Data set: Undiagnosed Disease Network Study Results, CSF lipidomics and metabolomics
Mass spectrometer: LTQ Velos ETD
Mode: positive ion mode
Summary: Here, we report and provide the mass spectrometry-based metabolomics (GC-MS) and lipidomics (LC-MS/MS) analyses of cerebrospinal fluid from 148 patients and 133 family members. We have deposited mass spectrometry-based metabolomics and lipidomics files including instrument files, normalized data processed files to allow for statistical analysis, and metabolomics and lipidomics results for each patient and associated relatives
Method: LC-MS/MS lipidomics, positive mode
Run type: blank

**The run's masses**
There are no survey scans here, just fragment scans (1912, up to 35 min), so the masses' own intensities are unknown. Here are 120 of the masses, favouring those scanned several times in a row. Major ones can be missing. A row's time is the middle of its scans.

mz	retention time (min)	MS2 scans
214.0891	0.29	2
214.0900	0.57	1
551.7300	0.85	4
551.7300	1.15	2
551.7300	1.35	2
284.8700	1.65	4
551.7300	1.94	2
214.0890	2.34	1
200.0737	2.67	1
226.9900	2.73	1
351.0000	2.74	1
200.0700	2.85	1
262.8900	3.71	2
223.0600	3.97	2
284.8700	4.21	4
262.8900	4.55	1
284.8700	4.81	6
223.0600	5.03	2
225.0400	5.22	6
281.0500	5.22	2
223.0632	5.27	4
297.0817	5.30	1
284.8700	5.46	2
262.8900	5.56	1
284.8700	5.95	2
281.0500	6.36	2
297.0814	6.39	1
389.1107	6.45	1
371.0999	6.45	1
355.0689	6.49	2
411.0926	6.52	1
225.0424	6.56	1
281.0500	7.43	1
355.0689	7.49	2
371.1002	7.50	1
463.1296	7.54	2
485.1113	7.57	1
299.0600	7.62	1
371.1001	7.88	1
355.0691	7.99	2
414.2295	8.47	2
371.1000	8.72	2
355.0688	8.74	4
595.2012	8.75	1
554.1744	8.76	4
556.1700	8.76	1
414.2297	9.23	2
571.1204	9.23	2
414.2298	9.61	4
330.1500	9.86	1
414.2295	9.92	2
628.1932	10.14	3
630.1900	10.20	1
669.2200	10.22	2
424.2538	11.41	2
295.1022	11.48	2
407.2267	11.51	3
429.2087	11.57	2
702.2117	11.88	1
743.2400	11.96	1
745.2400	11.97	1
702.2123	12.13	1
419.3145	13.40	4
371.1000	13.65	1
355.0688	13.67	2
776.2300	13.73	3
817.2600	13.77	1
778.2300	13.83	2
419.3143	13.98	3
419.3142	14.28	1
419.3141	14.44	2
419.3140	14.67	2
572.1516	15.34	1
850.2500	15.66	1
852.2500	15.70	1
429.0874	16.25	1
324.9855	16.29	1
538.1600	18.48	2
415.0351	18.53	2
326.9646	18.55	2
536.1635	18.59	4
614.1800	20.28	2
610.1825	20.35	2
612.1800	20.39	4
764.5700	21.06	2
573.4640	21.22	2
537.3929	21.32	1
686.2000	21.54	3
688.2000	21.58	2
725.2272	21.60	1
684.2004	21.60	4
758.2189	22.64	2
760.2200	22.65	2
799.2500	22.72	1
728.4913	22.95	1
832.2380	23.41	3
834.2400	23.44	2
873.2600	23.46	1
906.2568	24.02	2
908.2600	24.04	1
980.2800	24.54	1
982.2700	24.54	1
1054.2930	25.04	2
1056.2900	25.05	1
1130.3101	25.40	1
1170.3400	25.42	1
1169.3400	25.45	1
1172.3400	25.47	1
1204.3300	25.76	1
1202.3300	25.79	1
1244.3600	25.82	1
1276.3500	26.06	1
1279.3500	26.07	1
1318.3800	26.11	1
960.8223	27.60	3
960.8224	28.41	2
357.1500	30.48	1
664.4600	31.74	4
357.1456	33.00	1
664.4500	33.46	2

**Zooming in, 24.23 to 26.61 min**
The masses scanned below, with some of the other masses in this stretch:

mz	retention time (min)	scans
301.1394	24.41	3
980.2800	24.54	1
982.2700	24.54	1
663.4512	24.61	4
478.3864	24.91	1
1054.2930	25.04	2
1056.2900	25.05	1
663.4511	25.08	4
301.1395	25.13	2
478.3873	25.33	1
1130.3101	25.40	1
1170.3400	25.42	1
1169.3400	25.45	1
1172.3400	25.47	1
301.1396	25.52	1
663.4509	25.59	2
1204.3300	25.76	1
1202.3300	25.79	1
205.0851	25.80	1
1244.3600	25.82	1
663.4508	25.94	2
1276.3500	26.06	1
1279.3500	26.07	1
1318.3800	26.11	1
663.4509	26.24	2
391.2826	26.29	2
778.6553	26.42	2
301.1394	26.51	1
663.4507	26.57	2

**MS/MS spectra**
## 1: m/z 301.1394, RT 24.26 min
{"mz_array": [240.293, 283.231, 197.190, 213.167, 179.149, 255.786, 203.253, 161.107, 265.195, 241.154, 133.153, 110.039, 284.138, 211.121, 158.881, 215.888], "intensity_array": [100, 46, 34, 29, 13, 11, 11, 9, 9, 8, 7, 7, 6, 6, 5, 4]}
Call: Tentative composition C16H22NaO4+. A better scan would help confirm this.

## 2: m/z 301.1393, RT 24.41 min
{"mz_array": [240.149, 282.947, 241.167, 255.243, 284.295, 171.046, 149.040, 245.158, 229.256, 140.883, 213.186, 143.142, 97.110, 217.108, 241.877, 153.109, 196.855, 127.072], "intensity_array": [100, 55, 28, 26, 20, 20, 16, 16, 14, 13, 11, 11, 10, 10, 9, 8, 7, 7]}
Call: Tentative composition C16H22NaO4+. A better scan would help confirm this.

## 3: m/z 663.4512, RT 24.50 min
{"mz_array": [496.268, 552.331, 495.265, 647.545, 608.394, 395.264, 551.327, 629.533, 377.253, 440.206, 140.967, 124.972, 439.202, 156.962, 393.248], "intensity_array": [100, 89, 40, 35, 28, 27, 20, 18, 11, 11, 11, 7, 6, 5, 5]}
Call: Tentative composition C42H64O4P+. Some main peaks are unassigned, so the spectrum may be mixed.

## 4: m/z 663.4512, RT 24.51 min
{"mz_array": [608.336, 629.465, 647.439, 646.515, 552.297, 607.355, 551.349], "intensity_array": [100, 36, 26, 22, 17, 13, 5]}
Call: Ion formula C42H64O4P+; adduct and structure open. A better scan would help confirm this. Some main peaks are unassigned, so the spectrum may be mixed.

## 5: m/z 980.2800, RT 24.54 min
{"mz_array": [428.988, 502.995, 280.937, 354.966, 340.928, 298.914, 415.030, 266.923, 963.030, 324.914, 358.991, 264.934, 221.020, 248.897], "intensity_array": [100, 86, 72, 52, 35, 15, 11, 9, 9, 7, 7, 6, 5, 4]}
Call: Likely siloxane background ion. A better scan would help confirm this. Confidence 0.93.

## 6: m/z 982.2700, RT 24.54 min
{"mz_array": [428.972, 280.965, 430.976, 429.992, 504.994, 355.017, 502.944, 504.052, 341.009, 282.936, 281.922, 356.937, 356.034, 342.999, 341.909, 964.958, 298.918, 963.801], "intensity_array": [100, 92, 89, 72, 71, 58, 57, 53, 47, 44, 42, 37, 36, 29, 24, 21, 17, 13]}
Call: Likely siloxane background ion. A better scan would help confirm this. Confidence 0.87.

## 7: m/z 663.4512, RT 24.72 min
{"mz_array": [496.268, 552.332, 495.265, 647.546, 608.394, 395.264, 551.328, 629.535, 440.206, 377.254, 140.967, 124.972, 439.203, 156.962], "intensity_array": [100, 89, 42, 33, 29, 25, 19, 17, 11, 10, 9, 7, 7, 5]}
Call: [M+H]+ of C42H63O4P; best candidate, uncertain: Tris(2,4-di-tert-butylphenyl)phosphate, CC(C)(C)c1ccc(OP(=O)(Oc2ccc(C(C)(C)C)cc2C(C)(C)C)Oc2ccc(C(C)(C)C)cc2C(C)(C)C)c(C(C)(C)C)c1. Some main peaks are unassigned, so the spectrum may be mixed.

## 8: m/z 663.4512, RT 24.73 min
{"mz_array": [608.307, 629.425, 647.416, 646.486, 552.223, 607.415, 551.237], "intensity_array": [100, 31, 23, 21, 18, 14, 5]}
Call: Ion formula C42H64O4P+; adduct and structure open. A better scan would help confirm this. Some main peaks are unassigned, so the spectrum may be mixed.

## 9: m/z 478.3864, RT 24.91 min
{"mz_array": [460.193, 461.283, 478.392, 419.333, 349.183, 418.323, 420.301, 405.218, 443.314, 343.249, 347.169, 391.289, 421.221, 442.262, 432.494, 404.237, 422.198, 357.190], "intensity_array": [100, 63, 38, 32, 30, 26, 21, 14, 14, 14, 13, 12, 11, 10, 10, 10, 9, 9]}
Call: Tentative composition C29H52NO4+. A better scan would help confirm this. Some main peaks are unassigned, so the spectrum may be mixed.

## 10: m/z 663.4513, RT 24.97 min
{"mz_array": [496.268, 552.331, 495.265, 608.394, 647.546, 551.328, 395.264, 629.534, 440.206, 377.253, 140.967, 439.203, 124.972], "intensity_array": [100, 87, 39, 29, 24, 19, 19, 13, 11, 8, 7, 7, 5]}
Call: [M+H]+ of C42H63O4P; best candidate, uncertain: Tris(2,4-di-tert-butylphenyl)phosphate, CC(C)(C)c1ccc(OP(=O)(Oc2ccc(C(C)(C)C)cc2C(C)(C)C)Oc2ccc(C(C)(C)C)cc2C(C)(C)C)c(C(C)(C)C)c1.

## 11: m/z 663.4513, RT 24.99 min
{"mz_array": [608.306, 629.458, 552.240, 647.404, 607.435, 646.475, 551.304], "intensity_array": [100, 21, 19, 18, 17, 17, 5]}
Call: Ion formula C42H64O4P+; adduct and structure open. A better scan would help confirm this. Some main peaks are unassigned, so the spectrum may be mixed.

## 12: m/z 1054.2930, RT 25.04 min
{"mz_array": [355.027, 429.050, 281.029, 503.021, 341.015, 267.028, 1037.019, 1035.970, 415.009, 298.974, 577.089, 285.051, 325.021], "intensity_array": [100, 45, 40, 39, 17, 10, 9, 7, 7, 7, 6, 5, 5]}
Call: Likely siloxane background ion. A better scan would help confirm this. Confidence 0.93.

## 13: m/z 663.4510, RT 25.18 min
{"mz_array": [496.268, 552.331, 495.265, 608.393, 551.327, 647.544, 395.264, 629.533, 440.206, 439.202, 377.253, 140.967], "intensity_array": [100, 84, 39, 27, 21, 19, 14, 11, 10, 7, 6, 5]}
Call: [M+H]+ of C42H63O4P; best candidate, uncertain: Tris(2,4-di-tert-butylphenyl)phosphate, CC(C)(C)c1ccc(OP(=O)(Oc2ccc(C(C)(C)C)cc2C(C)(C)C)Oc2ccc(C(C)(C)C)cc2C(C)(C)C)c(C(C)(C)C)c1. Some main peaks are unassigned, so the spectrum may be mixed.

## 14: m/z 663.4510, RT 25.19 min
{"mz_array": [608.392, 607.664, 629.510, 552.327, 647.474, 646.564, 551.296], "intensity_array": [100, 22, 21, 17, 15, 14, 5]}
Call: Ion formula C42H64O4P+; adduct and structure open. A better scan would help confirm this. Some main peaks are unassigned, so the spectrum may be mixed.

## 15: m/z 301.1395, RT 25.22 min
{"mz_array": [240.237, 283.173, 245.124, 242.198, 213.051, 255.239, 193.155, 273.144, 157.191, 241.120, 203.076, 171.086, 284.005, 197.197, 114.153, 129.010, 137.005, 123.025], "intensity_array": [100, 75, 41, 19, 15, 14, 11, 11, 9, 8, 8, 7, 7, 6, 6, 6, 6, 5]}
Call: Tentative composition C16H22NaO4+. A better scan would help confirm this.

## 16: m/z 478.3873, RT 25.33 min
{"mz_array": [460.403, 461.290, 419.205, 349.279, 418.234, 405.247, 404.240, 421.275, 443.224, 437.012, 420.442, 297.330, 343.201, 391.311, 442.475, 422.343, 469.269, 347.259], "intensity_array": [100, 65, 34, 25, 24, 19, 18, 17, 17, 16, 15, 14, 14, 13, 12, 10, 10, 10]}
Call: Tentative composition C29H52NO4+. A better scan would help confirm this. Some main peaks are unassigned, so the spectrum may be mixed.

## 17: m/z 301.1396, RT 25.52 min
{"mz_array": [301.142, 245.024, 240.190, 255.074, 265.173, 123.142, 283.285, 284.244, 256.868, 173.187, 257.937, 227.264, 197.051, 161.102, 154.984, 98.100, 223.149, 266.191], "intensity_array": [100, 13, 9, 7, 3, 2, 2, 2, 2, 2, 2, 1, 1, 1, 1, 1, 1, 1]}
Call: Tentative composition C16H22NaO4+. A better scan would help confirm this.

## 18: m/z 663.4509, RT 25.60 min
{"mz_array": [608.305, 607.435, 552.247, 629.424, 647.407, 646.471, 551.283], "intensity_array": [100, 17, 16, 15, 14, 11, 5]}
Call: Ion formula C42H64O4P+; adduct and structure open. A better scan would help confirm this. Some main peaks are unassigned, so the spectrum may be mixed.

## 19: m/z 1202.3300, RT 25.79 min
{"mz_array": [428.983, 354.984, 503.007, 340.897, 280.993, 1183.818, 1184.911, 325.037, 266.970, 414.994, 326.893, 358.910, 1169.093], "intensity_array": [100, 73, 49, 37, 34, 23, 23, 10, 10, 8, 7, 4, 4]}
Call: Likely siloxane background ion. A better scan would help confirm this. Confidence 0.93.

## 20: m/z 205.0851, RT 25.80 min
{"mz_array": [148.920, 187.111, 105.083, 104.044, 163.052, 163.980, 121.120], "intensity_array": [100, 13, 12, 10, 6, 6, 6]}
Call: Tentative composition C12H13O3+. A better scan would help confirm this. Some main peaks are unassigned, so the spectrum may be mixed.

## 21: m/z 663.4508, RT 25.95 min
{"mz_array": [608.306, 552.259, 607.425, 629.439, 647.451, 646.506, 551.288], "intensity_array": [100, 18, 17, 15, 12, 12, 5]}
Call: Ion formula C42H64O4P+; adduct and structure open. A better scan would help confirm this. Some main peaks are unassigned, so the spectrum may be mixed.

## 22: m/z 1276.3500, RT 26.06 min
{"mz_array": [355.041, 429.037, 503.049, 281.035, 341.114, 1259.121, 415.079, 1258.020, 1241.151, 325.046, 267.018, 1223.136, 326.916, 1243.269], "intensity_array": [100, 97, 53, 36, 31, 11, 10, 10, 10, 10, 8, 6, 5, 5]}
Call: Likely siloxane background ion. A better scan would help confirm this. Confidence 0.93.

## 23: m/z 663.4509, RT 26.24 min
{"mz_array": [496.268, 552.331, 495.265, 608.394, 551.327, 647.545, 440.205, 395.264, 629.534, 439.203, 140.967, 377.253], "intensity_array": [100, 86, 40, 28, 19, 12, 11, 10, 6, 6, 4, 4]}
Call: [M+H]+ of C42H63O4P; best candidate, uncertain: Tris(2,4-di-tert-butylphenyl)phosphate, CC(C)(C)c1ccc(OP(=O)(Oc2ccc(C(C)(C)C)cc2C(C)(C)C)Oc2ccc(C(C)(C)C)cc2C(C)(C)C)c(C(C)(C)C)c1.

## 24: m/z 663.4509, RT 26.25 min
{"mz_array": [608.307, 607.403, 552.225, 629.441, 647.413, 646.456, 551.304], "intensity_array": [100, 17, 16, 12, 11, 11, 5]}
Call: Ion formula C42H64O4P+; adduct and structure open. A better scan would help confirm this. Some main peaks are unassigned, so the spectrum may be mixed.

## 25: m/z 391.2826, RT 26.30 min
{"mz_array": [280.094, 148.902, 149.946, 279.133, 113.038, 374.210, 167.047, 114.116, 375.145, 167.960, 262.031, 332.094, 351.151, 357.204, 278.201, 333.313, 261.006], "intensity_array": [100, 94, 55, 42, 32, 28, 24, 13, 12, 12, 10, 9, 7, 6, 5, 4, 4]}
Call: Tentative composition C24H39O4+. A better scan would help confirm this. Some main peaks are unassigned, so the spectrum may be mixed.

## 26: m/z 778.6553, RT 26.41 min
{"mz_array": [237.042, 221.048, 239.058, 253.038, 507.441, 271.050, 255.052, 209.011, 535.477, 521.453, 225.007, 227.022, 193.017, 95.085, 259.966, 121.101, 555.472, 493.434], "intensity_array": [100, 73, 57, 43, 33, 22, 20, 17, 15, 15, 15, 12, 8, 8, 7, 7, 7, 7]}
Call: Tentative composition C47H88NO7+. A better scan would help confirm this.

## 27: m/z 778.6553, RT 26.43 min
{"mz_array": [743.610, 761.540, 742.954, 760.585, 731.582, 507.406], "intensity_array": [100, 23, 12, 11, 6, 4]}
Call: Tentative composition C47H88NO7+. A better scan would help confirm this.

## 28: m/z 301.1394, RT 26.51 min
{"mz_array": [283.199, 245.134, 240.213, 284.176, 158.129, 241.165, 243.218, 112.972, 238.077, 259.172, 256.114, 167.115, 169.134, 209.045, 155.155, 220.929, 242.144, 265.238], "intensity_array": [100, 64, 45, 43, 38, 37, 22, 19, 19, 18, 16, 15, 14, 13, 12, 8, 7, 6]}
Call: Tentative composition C16H22NaO4+. This ion alone may not settle the call.

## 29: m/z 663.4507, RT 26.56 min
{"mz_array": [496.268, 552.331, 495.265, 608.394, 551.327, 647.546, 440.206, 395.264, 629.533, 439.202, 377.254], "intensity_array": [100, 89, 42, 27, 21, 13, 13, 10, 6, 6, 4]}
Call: Likely Tris(2,4-di-tert-butylphenyl)phosphate, CC(C)(C)c1ccc(OP(=O)(Oc2ccc(C(C)(C)C)cc2C(C)(C)C)Oc2ccc(C(C)(C)C)cc2C(C)(C)C)c(C(C)(C)C)c1 (C42H63O4P, [M+H]+).

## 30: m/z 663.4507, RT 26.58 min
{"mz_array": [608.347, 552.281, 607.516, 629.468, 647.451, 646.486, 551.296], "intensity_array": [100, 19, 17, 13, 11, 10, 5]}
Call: Ion formula C42H64O4P+; adduct and structure open. A better scan would help confirm this. Some main peaks are unassigned, so the spectrum may be mixed.

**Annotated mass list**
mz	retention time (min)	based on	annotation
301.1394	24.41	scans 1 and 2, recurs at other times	tentatively C16H22NaO4+ (perhaps background, or a peak's tail)
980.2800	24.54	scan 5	probably a siloxane background ion
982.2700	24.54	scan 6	probably a siloxane background ion
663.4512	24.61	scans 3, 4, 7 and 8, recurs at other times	tentatively Tris(2,4-di-tert-butylphenyl)phosphate, C42H63O4P [M+H]+ (the spectrum may be mixed), usually a lab contaminant (perhaps background, or a peak's tail)
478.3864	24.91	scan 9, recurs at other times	tentatively C29H52NO4+ (the spectrum may be mixed) (perhaps background, or a peak's tail)
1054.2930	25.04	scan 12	probably a siloxane background ion
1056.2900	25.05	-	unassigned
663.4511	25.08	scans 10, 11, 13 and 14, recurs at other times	tentatively Tris(2,4-di-tert-butylphenyl)phosphate, C42H63O4P [M+H]+, usually a lab contaminant (perhaps background, or a peak's tail)
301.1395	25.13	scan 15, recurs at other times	tentatively C16H22NaO4+ (perhaps background, or a peak's tail)
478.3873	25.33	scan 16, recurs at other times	tentatively C29H52NO4+ (the spectrum may be mixed) (perhaps background, or a peak's tail)
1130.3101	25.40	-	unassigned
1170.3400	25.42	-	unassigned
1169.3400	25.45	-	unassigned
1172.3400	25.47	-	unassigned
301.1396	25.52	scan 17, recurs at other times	tentatively C16H22NaO4+ (perhaps background, or a peak's tail)
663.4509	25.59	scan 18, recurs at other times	probably C42H64O4P+ (the spectrum may be mixed) (perhaps background, or a peak's tail)
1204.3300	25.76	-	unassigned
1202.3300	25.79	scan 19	probably a siloxane background ion
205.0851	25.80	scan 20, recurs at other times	tentatively C12H13O3+ (the spectrum may be mixed) (perhaps background, or a peak's tail)
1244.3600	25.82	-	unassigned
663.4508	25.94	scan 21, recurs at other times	probably C42H64O4P+ (the spectrum may be mixed) (perhaps background, or a peak's tail)
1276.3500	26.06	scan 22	probably a siloxane background ion
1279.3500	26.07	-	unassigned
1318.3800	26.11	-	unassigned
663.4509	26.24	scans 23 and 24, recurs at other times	tentatively Tris(2,4-di-tert-butylphenyl)phosphate, C42H63O4P [M+H]+, usually a lab contaminant (perhaps background, or a peak's tail)
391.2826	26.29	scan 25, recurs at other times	tentatively C24H39O4+ (the spectrum may be mixed) (perhaps background, or a peak's tail)
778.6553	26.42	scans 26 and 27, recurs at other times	tentatively C47H88NO7+ (perhaps background, or a peak's tail)
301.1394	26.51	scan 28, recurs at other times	tentatively C16H22NaO4+ (perhaps background, or a peak's tail)
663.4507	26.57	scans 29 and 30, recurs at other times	likely Tris(2,4-di-tert-butylphenyl)phosphate, C42H63O4P [M+H]+, usually a lab contaminant (perhaps background, or a peak's tail)